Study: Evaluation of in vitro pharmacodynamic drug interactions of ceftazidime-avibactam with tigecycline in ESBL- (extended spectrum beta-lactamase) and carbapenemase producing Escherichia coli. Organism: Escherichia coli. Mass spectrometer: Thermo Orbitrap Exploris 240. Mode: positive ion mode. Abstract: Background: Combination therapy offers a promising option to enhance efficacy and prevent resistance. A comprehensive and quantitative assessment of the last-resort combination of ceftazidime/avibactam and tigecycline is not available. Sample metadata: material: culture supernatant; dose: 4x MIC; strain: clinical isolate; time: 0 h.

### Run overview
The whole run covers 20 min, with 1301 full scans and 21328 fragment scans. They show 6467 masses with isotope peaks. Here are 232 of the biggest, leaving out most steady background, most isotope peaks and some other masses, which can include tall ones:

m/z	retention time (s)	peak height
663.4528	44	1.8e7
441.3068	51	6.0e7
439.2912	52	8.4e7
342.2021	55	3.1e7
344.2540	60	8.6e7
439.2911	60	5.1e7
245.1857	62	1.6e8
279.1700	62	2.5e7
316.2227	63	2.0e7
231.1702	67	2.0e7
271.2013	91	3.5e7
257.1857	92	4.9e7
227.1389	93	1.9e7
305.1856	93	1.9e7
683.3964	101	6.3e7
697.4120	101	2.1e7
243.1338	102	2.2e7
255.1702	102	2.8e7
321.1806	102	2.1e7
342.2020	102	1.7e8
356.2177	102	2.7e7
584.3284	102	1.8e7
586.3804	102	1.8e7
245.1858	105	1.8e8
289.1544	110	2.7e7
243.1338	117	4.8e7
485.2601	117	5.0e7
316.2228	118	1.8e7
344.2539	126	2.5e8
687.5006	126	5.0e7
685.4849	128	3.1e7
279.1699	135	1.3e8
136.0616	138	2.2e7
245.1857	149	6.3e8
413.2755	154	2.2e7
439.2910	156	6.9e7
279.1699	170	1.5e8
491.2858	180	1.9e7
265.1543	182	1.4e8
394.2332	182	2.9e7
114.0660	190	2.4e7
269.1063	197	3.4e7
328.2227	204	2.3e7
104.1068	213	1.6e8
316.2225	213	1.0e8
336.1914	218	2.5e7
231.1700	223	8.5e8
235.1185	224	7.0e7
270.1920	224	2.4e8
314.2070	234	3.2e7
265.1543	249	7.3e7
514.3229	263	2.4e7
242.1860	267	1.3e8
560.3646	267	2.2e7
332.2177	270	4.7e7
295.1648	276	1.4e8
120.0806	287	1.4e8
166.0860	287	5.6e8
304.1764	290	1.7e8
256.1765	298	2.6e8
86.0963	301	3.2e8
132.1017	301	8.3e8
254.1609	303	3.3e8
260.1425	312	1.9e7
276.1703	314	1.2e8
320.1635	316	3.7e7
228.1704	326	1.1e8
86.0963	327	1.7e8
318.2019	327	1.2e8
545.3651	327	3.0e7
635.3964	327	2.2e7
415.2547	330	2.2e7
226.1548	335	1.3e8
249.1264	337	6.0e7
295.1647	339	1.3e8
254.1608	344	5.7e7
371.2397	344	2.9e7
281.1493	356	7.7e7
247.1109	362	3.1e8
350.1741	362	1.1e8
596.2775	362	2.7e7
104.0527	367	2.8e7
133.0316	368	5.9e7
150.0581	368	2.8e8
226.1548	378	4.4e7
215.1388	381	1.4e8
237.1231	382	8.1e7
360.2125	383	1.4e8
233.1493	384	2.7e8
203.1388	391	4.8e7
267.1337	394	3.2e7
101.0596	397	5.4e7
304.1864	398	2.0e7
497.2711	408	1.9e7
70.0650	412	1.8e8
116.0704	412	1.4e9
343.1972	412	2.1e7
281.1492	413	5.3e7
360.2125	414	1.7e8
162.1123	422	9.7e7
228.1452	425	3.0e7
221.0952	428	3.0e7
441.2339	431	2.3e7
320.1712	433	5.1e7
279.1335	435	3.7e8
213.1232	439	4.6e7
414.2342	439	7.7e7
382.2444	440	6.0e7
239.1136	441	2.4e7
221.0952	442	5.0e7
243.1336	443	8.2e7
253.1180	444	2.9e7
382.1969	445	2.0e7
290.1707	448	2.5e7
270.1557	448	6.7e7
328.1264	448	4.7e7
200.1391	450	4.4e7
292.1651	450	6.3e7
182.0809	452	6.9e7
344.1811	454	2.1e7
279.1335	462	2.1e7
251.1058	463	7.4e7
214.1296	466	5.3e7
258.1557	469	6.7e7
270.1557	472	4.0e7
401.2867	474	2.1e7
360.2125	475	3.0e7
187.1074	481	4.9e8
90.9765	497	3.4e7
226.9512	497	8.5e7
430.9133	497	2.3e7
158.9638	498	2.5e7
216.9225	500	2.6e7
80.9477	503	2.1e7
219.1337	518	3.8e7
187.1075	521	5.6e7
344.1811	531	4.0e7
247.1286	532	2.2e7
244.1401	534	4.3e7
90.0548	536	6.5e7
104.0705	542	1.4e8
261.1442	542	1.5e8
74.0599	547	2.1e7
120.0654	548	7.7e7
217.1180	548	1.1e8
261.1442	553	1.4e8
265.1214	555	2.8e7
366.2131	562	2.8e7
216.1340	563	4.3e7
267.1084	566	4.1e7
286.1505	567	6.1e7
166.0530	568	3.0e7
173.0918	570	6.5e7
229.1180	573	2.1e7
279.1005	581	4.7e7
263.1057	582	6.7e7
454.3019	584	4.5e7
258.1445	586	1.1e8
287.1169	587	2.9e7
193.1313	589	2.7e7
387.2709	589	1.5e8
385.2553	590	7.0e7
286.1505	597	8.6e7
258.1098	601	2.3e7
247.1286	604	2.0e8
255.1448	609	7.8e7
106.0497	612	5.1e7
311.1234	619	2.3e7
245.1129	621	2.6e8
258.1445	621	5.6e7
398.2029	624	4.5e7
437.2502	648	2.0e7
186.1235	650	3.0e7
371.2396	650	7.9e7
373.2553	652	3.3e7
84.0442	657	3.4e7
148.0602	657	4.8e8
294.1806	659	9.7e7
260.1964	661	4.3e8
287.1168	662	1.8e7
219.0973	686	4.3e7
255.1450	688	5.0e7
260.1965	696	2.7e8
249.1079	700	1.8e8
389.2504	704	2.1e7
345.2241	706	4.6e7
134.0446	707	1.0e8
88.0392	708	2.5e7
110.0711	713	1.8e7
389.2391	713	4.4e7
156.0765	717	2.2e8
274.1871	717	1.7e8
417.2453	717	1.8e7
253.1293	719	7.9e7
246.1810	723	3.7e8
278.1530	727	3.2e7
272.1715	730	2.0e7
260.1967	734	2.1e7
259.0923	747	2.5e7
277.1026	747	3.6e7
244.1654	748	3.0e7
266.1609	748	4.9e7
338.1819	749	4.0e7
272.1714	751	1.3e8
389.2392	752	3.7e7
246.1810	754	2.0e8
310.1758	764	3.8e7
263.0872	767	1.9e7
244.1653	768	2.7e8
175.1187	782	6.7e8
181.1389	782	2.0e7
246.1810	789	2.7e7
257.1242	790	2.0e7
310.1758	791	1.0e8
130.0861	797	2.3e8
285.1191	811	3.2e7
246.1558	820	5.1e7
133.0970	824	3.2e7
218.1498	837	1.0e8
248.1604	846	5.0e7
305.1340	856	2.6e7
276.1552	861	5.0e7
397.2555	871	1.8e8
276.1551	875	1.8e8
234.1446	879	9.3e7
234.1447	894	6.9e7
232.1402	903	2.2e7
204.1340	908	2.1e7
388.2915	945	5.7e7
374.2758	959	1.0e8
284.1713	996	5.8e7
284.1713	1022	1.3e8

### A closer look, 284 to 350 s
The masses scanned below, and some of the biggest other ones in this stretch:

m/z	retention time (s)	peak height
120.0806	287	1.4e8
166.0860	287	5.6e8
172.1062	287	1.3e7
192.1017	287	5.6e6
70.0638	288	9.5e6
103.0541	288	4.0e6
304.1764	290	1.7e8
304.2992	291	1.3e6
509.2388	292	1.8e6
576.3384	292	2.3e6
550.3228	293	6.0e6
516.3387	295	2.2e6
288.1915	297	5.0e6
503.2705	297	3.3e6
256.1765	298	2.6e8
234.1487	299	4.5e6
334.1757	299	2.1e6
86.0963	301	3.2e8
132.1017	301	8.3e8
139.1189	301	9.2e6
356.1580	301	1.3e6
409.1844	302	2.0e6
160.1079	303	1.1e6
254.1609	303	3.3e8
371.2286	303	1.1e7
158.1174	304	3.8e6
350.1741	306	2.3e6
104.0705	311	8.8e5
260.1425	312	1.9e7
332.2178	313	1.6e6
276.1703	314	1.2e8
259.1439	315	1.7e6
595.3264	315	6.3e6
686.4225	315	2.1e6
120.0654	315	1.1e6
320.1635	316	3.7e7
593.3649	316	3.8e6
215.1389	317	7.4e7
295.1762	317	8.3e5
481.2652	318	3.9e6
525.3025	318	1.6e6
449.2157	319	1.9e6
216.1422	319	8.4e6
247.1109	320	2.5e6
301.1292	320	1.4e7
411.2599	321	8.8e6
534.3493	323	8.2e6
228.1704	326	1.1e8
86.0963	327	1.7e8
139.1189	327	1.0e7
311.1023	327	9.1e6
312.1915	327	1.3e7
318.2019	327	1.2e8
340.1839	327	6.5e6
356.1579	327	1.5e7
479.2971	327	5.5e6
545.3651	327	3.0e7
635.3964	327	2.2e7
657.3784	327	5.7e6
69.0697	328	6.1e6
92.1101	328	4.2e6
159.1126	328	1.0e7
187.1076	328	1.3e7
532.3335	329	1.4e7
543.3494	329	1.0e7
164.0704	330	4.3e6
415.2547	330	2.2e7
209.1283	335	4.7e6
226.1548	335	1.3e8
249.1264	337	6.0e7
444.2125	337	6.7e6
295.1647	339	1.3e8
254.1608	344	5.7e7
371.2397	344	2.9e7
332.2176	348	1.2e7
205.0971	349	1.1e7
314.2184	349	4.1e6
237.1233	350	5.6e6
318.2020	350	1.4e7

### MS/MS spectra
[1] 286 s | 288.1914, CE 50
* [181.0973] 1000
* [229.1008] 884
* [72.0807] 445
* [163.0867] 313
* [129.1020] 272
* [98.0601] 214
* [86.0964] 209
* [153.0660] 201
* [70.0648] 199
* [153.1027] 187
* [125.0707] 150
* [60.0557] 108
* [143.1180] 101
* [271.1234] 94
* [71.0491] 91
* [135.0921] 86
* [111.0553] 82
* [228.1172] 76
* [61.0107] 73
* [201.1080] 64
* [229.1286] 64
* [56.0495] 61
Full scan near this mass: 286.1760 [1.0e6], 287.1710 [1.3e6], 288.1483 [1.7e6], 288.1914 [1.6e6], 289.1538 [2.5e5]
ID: Composition C13H26N3O4+; not identified further. This scan alone may not settle the call. The spectrum may be mixed.

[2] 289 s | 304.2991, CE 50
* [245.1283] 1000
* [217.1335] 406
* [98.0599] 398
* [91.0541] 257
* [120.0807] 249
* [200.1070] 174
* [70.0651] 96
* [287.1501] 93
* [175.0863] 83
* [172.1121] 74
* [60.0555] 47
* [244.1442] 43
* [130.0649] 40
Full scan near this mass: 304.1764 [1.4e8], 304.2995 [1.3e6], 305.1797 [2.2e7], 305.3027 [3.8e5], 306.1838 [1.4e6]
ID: Tentative composition C21H38N+. Some main peaks are unassigned, so the spectrum may be mixed. The spectrum may be mixed.

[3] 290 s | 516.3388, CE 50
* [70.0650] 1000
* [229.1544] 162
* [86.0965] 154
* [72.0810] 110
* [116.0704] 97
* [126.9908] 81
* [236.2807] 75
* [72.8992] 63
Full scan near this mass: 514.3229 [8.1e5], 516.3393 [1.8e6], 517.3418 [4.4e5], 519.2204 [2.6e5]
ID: Low-mass fragments fit 116.0704 C5H10NO2+, 86.0965 C5H12N+, 72.0810 C4H10N+, 70.0650 C4H8N+.

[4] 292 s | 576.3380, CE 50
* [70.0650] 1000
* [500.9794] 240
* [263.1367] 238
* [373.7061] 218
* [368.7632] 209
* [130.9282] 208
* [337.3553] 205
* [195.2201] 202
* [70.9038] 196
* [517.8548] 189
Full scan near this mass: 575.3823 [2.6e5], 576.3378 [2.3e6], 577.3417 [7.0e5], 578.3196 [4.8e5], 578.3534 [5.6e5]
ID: Tentative composition C29H46N5O7+. This scan alone may not settle the call. Some main peaks are unassigned, so the spectrum may be mixed.

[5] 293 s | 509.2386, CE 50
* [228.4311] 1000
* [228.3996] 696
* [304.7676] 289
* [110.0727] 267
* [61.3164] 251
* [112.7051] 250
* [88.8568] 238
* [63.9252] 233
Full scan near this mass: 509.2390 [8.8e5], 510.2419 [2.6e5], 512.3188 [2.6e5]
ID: Tentative composition C27H33N4O6+. Another ion of the same compound would help confirm this. Some main peaks are unassigned, so the spectrum may be mixed.

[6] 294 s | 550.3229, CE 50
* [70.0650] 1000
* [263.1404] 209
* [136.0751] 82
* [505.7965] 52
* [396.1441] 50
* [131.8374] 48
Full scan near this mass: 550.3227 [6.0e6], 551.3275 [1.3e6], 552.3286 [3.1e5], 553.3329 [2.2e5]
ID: Low-mass fragments fit 136.0751 C8H10NO+, 70.0650 C4H8N+.

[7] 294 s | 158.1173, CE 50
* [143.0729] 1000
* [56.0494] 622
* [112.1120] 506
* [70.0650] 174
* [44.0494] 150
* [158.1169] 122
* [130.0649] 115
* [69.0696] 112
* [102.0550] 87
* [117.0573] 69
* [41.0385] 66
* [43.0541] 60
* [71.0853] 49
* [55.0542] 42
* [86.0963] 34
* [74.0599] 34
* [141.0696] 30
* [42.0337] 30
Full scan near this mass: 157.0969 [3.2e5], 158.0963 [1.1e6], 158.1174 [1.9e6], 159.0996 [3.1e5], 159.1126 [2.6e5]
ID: Ion C8H16NO2+, likely [M+H]+ of C8H15NO2; structure open. (p = 0.73). Likely class: Carboxylic acids and derivatives.
Peak formulas, by exact mass:
  41.0385: C3H5+
  43.0541: C3H7+
  44.0494: C2H6N+
  55.0542: C4H7+
  56.0494: C3H6N+
  69.0696: C5H9+
  70.0650: C4H8N+
  71.0853: C5H11+
  102.0550: C4H8NO2+
  112.1120: C7H14N+
  158.1169: C8H16NO2+ (precursor)

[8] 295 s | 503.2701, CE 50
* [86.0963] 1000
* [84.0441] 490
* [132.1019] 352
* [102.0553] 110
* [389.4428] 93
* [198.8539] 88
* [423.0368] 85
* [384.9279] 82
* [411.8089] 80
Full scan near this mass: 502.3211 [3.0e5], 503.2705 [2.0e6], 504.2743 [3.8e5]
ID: Tentative composition C22H39N4O9+. (p = 0.74).
Peak formulas, by exact mass:
  84.0441: C4H6NO+
  86.0963: C5H12N+
  102.0553: C4H8NO2+
  132.1019: C6H14NO2+

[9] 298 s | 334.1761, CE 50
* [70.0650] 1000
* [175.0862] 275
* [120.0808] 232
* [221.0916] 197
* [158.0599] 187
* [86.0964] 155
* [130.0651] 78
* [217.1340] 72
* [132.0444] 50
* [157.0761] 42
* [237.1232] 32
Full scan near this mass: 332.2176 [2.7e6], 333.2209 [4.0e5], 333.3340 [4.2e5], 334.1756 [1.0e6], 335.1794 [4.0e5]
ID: Tentatively Pro-Phe-Ala, CC(NC(=O)C(Cc1ccccc1)NC(=O)C1CCCN1)C(=O)O or a related isomer (C17H23N3O4, [M+H]+). (p = 0.68).
Peak formulas, by exact mass:
  70.0650: C4H8N+
  86.0964: C5H12N+
  120.0808: C8H10N+
  130.0651: C9H8N+
  132.0444: C8H6NO+
  157.0761: C10H9N2+
  158.0599: C10H8NO+
  175.0862: C10H11N2O+
  217.1340: C13H17N2O+
  221.0916: C11H13N2O3+

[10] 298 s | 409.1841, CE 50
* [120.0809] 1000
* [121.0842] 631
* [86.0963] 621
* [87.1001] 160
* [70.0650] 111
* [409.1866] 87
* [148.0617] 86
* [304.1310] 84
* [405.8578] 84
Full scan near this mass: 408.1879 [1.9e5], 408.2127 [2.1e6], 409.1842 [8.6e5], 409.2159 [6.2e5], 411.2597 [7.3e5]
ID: Ion C17H30KN4O5+, likely [M+K]+ of C17H30N4O5; structure open. (p = 0.86). Likely class: Polypeptides. Another ion of the same compound would help confirm this.
Peak formulas, by exact mass:
  70.0650: C4H8N+
  86.0963: C5H12N+
  120.0809: C8H10N+
  304.1310: C15H23KNO3+
  409.1866: C17H30KN4O5+ (precursor)

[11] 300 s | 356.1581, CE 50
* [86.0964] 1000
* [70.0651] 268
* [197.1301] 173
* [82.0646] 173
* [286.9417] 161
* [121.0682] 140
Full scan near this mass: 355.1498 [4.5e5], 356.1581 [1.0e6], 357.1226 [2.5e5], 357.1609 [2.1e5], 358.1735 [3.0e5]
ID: Comes out with scan 9, and together they fit one molecule, C17H23N3O4, as [M+H]+ there and [M+Na]+ here. Tentatively Pro-Phe-Ala, CC(NC(=O)C(Cc1ccccc1)NC(=O)C1CCCN1)C(=O)O or a related isomer (C17H23N3O4, [M+Na]+). Another ion of the same compound would help confirm this. (p = 0.63).
Peak formulas, by exact mass:
  70.0651: C4H8N+
  82.0646: C5H8N+
  86.0964: C5H12N+

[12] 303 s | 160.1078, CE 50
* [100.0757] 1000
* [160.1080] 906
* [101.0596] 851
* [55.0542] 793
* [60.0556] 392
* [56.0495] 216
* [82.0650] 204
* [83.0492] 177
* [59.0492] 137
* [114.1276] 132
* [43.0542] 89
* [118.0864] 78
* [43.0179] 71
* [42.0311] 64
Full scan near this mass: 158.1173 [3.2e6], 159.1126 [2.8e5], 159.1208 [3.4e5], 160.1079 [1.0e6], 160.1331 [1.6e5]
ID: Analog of 4-guanidinobutanoic acid (NC(N)=NCCCC(=O)O); mass difference +14.0157, +CH2. That gives C6H13N3O2 ([M+H]+). The link is tentative.
Peak formulas, by exact mass:
  43.0179: C2H3O+
  55.0542: C4H7+
  56.0495: C3H6N+
  59.0492: C3H7O+
  82.0650: C5H8N+
  83.0492: C5H7O+
  100.0757: C5H10NO+
  101.0596: C5H9O2+
  118.0864: C5H12NO2+
  160.1080: C6H14N3O2+ (precursor)

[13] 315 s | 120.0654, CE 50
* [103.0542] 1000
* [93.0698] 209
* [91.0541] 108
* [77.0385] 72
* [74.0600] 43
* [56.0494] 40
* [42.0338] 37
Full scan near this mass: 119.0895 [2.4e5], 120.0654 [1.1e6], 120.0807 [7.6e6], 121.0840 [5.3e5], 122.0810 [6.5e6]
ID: Composition C4H10NO3+; not identified further. The spectrum may be mixed.

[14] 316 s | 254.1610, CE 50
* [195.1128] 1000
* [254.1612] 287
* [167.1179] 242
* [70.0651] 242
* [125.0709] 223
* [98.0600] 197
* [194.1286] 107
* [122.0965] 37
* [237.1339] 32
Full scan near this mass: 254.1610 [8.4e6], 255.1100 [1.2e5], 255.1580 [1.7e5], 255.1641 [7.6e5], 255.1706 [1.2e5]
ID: Tentatively Verpacamide A, NC(N)=NCCCC1NC(=O)C2CCCN2C1=O or a related isomer (C11H19N5O2, [M+H]+). (p = 0.59). Likely class: Carboxylic acids and derivatives.
Peak formulas, by exact mass:
  70.0651: C4H8N+
  98.0600: C5H8NO+
  125.0709: C6H9N2O+
  167.1179: C9H15N2O+
  194.1286: C10H16N3O+
  195.1128: C10H15N2O2+
  254.1612: C11H20N5O2+ (precursor)

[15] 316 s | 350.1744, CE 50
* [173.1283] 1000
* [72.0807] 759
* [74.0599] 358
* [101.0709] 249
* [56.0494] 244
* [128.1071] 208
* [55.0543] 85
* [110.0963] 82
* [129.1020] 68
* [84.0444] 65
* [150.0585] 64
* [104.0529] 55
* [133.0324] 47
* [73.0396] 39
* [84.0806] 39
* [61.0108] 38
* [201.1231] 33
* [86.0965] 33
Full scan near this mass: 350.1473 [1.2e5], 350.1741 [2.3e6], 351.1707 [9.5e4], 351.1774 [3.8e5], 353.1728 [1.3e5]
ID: Tentatively Thr-Val-Met, CSCCC(NC(=O)C(NC(=O)C(N)C(C)O)C(C)C)C(=O)O or a related isomer (C14H27N3O5S, [M+H]+). (p = 0.68). Likely class: Carboxylic acids and derivatives.
Peak formulas, by exact mass:
  55.0543: C4H7+
  56.0494: C3H6N+
  72.0807: C4H10N+
  74.0599: C3H8NO+
  84.0444: C4H6NO+
  101.0709: C4H9N2O+
  104.0529: C4H10NS+
  110.0963: C7H12N+
  128.1071: C7H14NO+
  129.1020: C6H13N2O+
  133.0324: C5H9O2S+
  150.0585: C5H12NO2S+
  173.1283: C8H17N2O2+

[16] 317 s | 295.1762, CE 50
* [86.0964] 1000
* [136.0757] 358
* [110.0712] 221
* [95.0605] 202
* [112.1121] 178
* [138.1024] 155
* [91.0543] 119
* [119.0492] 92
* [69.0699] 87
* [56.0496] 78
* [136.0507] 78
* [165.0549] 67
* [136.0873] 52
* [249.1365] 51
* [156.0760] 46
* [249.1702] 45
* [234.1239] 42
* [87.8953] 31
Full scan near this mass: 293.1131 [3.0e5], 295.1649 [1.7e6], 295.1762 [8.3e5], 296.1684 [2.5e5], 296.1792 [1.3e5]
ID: Tentative composition C14H23N4O3+. Another ion of the same compound would help confirm this. (p = 0.84) The spectrum may be mixed.
Peak formulas, by exact mass:
  56.0496: C3H6N+
  69.0699: C5H9+
  86.0964: C5H12N+
  91.0543: C7H7+
  95.0605: C5H7N2+
  110.0712: C5H8N3+
  112.1121: C7H14N+
  119.0492: C8H7O+
  136.0507: C6H6N3O+
  136.0757: C8H10NO+
  136.0873: C7H10N3+
  138.1024: C7H12N3+
  156.0760: C6H10N3O2+
  165.0549: C9H9O3+
  234.1239: C12H16N3O2+
  249.1702: C13H21N4O+

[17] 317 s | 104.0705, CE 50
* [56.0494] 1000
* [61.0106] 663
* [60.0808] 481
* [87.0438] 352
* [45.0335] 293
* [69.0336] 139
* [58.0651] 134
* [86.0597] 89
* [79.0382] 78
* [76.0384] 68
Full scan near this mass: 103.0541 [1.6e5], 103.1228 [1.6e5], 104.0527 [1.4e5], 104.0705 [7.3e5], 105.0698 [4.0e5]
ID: Ion C4H10NO2+, likely [M+H]+ of C4H9NO2; structure open. (p = 0.82).
Chance of each structure for C4H9NO2 [M+H]+:
  (3-aminooxetan-3-yl)methanol, NC1(CO)COC1, p=11%
  something else, p=89%
Peak formulas, by exact mass:
  45.0335: C2H5O+
  56.0494: C3H6N+
  58.0651: C3H8N+
  60.0808: C3H10N+
  69.0336: C4H5O+
  76.0384: C2H6NO2+
  86.0597: C4H8NO+
  87.0438: C4H7O2+

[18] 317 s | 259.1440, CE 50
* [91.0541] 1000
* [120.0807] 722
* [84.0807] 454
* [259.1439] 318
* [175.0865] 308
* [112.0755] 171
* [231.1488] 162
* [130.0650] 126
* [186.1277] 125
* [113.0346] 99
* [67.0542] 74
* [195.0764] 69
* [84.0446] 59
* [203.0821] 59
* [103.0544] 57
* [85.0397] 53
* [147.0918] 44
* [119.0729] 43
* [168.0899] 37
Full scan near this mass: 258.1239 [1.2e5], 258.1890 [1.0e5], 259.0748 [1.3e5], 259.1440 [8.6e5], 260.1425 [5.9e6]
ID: Ion C15H19N2O2+, likely [M+H]+ of C15H18N2O2; structure open. (p = 0.80). Likely class: Carboxylic acids and derivatives.
Peak formulas, by exact mass:
  67.0542: C5H7+
  84.0446: C4H6NO+
  84.0807: C5H10N+
  85.0397: C3H5N2O+
  91.0541: C7H7+
  103.0544: C8H7+
  112.0755: C6H10NO+
  113.0346: C4H5N2O2+
  120.0807: C8H10N+
  130.0650: C9H8N+
  147.0918: C9H11N2+
  175.0865: C10H11N2O+
  186.1277: C13H16N+
  203.0821: C11H11N2O2+
  231.1488: C14H19N2O+
  259.1439: C15H19N2O2+ (precursor)

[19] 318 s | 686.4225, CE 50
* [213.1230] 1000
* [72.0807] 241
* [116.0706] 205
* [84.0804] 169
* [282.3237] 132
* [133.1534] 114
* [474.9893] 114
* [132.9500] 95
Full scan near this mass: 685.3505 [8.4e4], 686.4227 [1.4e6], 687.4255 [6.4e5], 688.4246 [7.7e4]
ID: Low-mass fragments fit 116.0706 C5H10NO2+, 84.0804 C5H10N+, 72.0807 C4H10N+.

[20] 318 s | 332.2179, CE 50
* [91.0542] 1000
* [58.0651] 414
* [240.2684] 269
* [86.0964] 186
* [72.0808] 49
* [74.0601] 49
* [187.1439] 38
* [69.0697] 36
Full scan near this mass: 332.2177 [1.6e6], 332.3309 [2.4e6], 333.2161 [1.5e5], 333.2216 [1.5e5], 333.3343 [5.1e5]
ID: Ion C15H30N3O5+, likely [M+H]+ of C15H29N3O5; structure open. This scan alone may not settle the call. (p = 0.92) The spectrum may be mixed.
Chance of each structure for C15H29N3O5 [M+H]+:
  Ile-Thr-Val, CCC(C)C(N)C(=O)NC(C(=O)NC(C(=O)O)C(C)C)C(C)O, p=45%
  Leu-Thr-Val, CC(C)CC(N)C(=O)NC(C(=O)NC(C(=O)O)C(C)C)C(C)O, p=7%
  something else, p=48%
Peak formulas, by exact mass:
  58.0651: C3H8N+
  72.0808: C4H10N+
  74.0601: C3H8NO+
  86.0964: C5H12N+
  91.0542: C7H7+

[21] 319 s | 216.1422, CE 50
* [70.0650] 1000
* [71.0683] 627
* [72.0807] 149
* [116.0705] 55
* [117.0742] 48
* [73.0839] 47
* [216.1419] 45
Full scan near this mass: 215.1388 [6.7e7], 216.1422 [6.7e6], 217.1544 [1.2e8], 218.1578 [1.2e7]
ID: [M+H]+ of C10H18N2O3; probably H-Pro-Val-OH, CC(C)C(NC(=O)C1CCCN1)C(=O)O or a near isomer. (p = 0.73) Likely class: Carboxylic acids and derivatives. The selected precursor is its M+1 isotope peak.

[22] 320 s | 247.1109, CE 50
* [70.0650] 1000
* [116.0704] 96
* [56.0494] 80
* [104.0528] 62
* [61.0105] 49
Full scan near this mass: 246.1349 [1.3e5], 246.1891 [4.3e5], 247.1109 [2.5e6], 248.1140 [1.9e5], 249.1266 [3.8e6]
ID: [M+H]+ of C10H18N2O3S; probably Methionylproline, CSCCC(N)C(=O)N1CCCC1C(=O)O or a near isomer. (p = 0.73). Likely class: Carboxylic acids and derivatives.
Peak formulas, by exact mass:
  56.0494: C3H6N+
  61.0105: C2H5S+
  70.0650: C4H8N+
  104.0528: C4H10NS+
  116.0704: C5H10NO2+

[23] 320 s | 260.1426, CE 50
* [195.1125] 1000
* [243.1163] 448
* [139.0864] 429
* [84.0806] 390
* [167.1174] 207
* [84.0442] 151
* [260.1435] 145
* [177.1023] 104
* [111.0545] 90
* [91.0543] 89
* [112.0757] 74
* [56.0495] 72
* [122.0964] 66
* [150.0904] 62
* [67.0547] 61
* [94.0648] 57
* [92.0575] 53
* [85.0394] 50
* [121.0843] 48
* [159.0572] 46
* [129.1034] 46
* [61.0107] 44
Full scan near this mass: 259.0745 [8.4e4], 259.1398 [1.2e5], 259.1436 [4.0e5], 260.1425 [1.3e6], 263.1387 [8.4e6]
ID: Ion C11H22N3O2S+, likely [M+H]+ of C11H21N3O2S; structure open. (p = 0.86).
Peak formulas, by exact mass:
  56.0495: C3H6N+
  61.0107: C2H5S+
  67.0547: C5H7+
  84.0442: C4H6NO+
  84.0806: C5H10N+
  85.0394: C3H5N2O+
  91.0543: C7H7+
  94.0648: C6H8N+
  111.0545: C5H7N2O+
  112.0757: C6H10NO+
  122.0964: C8H12N+
  139.0864: C7H11N2O+
  150.0904: C9H12NO+
  167.1174: C9H15N2O+
  177.1023: C10H13N2O+
  195.1125: C10H15N2O2+
  243.1163: C11H19N2O2S+
  260.1435: C11H22N3O2S+ (precursor)

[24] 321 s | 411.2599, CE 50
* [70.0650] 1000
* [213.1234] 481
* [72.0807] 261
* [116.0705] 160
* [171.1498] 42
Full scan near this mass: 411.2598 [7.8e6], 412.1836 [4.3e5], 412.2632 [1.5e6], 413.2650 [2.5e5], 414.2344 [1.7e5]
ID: Tentatively CC(C)C(N)C(=O)NC(C(=O)N1CCCC1C(=O)N1CCCC1C(=O)O)C(C)C or a related isomer (C20H34N4O5, [M+H]+). (p = 0.56). Likely class: Polypeptides.
Peak formulas, by exact mass:
  70.0650: C4H8N+
  72.0807: C4H10N+
  116.0705: C5H10NO2+
  171.1498: C9H19N2O+
  213.1234: C10H17N2O3+

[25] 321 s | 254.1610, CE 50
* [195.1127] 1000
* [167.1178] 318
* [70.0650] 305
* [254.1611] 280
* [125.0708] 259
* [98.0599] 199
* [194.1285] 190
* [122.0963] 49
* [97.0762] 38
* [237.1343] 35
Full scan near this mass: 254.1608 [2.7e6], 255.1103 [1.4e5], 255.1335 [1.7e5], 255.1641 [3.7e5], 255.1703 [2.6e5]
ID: Tentatively Verpacamide A, NC(N)=NCCCC1NC(=O)C2CCCN2C1=O or a related isomer (C11H19N5O2, [M+H]+). (p = 0.59). Likely class: Carboxylic acids and derivatives.
Peak formulas, by exact mass:
  70.0650: C4H8N+
  98.0599: C5H8NO+
  122.0963: C8H12N+
  125.0708: C6H9N2O+
  167.1178: C9H15N2O+
  194.1285: C10H16N3O+
  195.1127: C10H15N2O2+
  254.1611: C11H20N5O2+ (precursor)

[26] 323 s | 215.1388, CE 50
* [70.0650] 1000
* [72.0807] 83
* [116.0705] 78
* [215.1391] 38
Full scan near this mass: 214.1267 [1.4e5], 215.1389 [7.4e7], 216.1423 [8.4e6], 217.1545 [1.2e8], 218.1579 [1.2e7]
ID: [M+H]+ of C10H18N2O3; probably H-Pro-Val-OH, CC(C)C(NC(=O)C1CCCN1)C(=O)O or a near isomer. (p = 0.78). Likely class: Carboxylic acids and derivatives.
Peak formulas, by exact mass:
  70.0650: C4H8N+
  72.0807: C4H10N+
  116.0705: C5H10NO2+
  215.1391: C10H19N2O3+ (precursor)

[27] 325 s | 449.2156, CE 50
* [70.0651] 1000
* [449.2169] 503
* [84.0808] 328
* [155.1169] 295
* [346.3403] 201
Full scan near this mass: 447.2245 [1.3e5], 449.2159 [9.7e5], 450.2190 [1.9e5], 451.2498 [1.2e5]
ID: Elutes with scan 24, and the two masses fit one molecule, C20H34N4O5, as [M+H]+ there and [M+K]+ here. That would make the ion C20H34KN4O5+.
Peak formulas, by exact mass:
  70.0651: C4H8N+
  84.0808: C5H10N+
  155.1169: C8H15N2O+
  449.2169: C20H34KN4O5+ (precursor)

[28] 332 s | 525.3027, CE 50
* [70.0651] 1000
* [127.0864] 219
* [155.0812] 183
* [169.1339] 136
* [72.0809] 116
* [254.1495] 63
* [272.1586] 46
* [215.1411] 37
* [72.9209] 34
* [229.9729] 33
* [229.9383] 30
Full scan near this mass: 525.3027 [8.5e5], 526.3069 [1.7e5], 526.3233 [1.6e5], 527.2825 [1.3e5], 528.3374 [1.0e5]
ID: Composition C24H41N6O7+; not identified further. (p = 0.99). Likely class: Polypeptides.
Peak formulas, by exact mass:
  70.0651: C4H8N+
  72.0809: C4H10N+
  127.0864: C6H11N2O+
  155.0812: C7H11N2O2+
  169.1339: C9H17N2O+
  254.1495: C12H20N3O3+

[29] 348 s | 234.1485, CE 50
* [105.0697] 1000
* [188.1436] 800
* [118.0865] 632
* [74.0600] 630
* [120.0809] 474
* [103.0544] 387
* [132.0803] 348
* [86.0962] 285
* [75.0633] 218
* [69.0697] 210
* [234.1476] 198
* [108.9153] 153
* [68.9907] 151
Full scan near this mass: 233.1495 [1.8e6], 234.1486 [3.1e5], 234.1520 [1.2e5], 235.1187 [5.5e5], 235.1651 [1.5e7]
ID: Tentative composition C14H20NO2+. This spectrum alone may not be enough to confirm it. (p = 0.84).
Peak formulas, by exact mass:
  69.0697: C5H9+
  74.0600: C3H8NO+
  86.0962: C5H12N+
  103.0544: C8H7+
  105.0697: C8H9+
  118.0865: C5H12NO2+
  120.0809: C8H10N+
  132.0803: C9H10N+
  188.1436: C13H18N+
  234.1476: C14H20NO2+ (precursor)

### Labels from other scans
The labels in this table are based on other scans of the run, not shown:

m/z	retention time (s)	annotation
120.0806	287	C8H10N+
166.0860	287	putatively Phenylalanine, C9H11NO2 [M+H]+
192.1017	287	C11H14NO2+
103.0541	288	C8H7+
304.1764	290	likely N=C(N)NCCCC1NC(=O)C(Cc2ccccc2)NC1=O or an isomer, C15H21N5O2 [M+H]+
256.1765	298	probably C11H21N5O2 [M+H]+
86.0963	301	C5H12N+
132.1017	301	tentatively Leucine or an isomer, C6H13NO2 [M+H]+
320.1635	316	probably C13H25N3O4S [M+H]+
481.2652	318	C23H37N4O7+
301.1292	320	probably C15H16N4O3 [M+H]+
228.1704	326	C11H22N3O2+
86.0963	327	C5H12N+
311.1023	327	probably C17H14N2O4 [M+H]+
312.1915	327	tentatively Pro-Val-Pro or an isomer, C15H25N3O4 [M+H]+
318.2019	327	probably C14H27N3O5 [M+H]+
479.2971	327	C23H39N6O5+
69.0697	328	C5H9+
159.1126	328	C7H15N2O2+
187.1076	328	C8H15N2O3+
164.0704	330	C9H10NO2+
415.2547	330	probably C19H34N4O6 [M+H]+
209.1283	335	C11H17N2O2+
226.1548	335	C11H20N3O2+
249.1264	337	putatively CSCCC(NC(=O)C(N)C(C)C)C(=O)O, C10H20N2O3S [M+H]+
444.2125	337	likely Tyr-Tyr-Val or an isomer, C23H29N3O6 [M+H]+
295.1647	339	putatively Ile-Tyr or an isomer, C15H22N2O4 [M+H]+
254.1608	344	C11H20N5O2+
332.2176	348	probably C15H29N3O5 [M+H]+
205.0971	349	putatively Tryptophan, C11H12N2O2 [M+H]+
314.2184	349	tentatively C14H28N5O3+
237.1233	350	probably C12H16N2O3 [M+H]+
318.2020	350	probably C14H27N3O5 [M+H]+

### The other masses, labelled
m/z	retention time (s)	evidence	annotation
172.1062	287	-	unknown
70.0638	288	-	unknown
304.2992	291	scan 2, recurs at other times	tentatively C21H38N+ (the spectrum may be mixed) (perhaps background, or a peak's tail)
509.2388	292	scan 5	tentatively C27H33N4O6+ (the spectrum may be mixed)
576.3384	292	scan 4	tentatively C29H46N5O7+ (the spectrum may be mixed)
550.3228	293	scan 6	unknown
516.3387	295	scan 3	unknown
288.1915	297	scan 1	probably C13H26N3O4+ (the spectrum may be mixed)
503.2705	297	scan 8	tentatively C22H39N4O9+
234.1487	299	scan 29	tentatively C14H20NO2+
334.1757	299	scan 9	tentatively Pro-Phe-Ala or an isomer, C17H23N3O4 [M+H]+
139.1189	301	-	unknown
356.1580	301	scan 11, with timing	probably [M+Na]+ of the molecule that gives 334.1757 (tentatively Pro-Phe-Ala or an isomer)
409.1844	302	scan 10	probably C17H30N4O5 [M+K]+
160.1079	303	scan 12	probably C6H13N3O2 [M+H]+
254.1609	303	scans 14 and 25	tentatively Verpacamide A or an isomer, C11H19N5O2 [M+H]+
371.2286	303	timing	probably [M+H]+ of the molecule that gives 409.1844 (C17H30N4O5)
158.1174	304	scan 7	probably C8H15NO2 [M+H]+
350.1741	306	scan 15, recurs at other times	tentatively Thr-Val-Met or an isomer, C14H27N3O5S [M+H]+ (perhaps background, or a peak's tail)
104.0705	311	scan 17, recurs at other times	probably C4H9NO2 [M+H]+ (perhaps background, or a peak's tail)
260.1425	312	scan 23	probably C11H21N3O2S [M+H]+
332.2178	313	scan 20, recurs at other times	probably C15H29N3O5 [M+H]+ (the spectrum may be mixed) (perhaps background, or a peak's tail)
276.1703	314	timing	probably [M+NH4]+ of the molecule that gives 259.1439 (C15H18N2O2)
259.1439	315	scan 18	probably C15H18N2O2 [M+H]+
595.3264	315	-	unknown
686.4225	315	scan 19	unknown
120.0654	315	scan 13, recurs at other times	probably C4H10NO3+ (the spectrum may be mixed) (perhaps background, or a peak's tail)
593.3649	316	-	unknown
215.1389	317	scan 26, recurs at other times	likely H-Pro-Val-OH or an isomer, C10H18N2O3 [M+H]+ (perhaps background, or a peak's tail)
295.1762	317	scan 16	tentatively C14H23N4O3+ (the spectrum may be mixed)
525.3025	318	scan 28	C24H41N6O7+
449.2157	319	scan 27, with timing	probably [M+K]+ of the molecule that gives 411.2599 (C20H34N4O5)
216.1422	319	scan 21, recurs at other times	perhaps an isotope peak of C10H19N2O3+ (perhaps background, or a peak's tail)
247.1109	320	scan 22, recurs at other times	likely Methionylproline or an isomer, C10H18N2O3S [M+H]+ (perhaps background, or a peak's tail)
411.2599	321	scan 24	tentatively CC(C)C(N)C(=O)NC(C(=O)N1CCCC1C(=O)N1CCCC1C(=O)O)C(C)C or an isomer, C20H34N4O5 [M+H]+
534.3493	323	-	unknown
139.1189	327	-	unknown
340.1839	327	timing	probably [M+Na]+ of the molecule that gives 318.2019 (C14H27N3O5)
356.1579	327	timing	probably [M+K]+ of the molecule that gives 318.2019 (C14H27N3O5)
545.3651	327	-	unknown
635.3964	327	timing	probably [2M+H]+ of the molecule that gives 318.2019 (C14H27N3O5)
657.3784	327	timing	probably [2M+Na]+ of the molecule that gives 318.2019 (C14H27N3O5)
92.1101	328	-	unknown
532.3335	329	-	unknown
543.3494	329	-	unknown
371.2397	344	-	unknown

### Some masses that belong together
- At 299 s, 2 masses probably come from one molecule, tentatively Pro-Phe-Ala or an isomer (C17H23N3O4): 334.1757 [M+H]+ and 356.1580 [M+Na]+.
- At 302 s, 2 masses probably come from one molecule, C17H30N4O5: 409.1844 [M+K]+ and 371.2286 [M+H]+.
- At 315 s, 2 masses probably come from one molecule, C15H18N2O2: 259.1439 [M+H]+ and 276.1703 [M+NH4]+.
- At 321 s, 2 masses probably come from one molecule, tentatively CC(C)C(N)C(=O)NC(C(=O)N1CCCC1C(=O)N1CCCC1C(=O)O)C(C)C or an isomer (C20H34N4O5): 411.2599 [M+H]+ and 449.2157 [M+K]+.
- At 327 s, 5 masses probably come from one molecule, C14H27N3O5: 318.2019 [M+H]+, 340.1839 [M+Na]+, 356.1579 [M+K]+, 635.3964 [2M+H]+ and 657.3784 [2M+Na]+.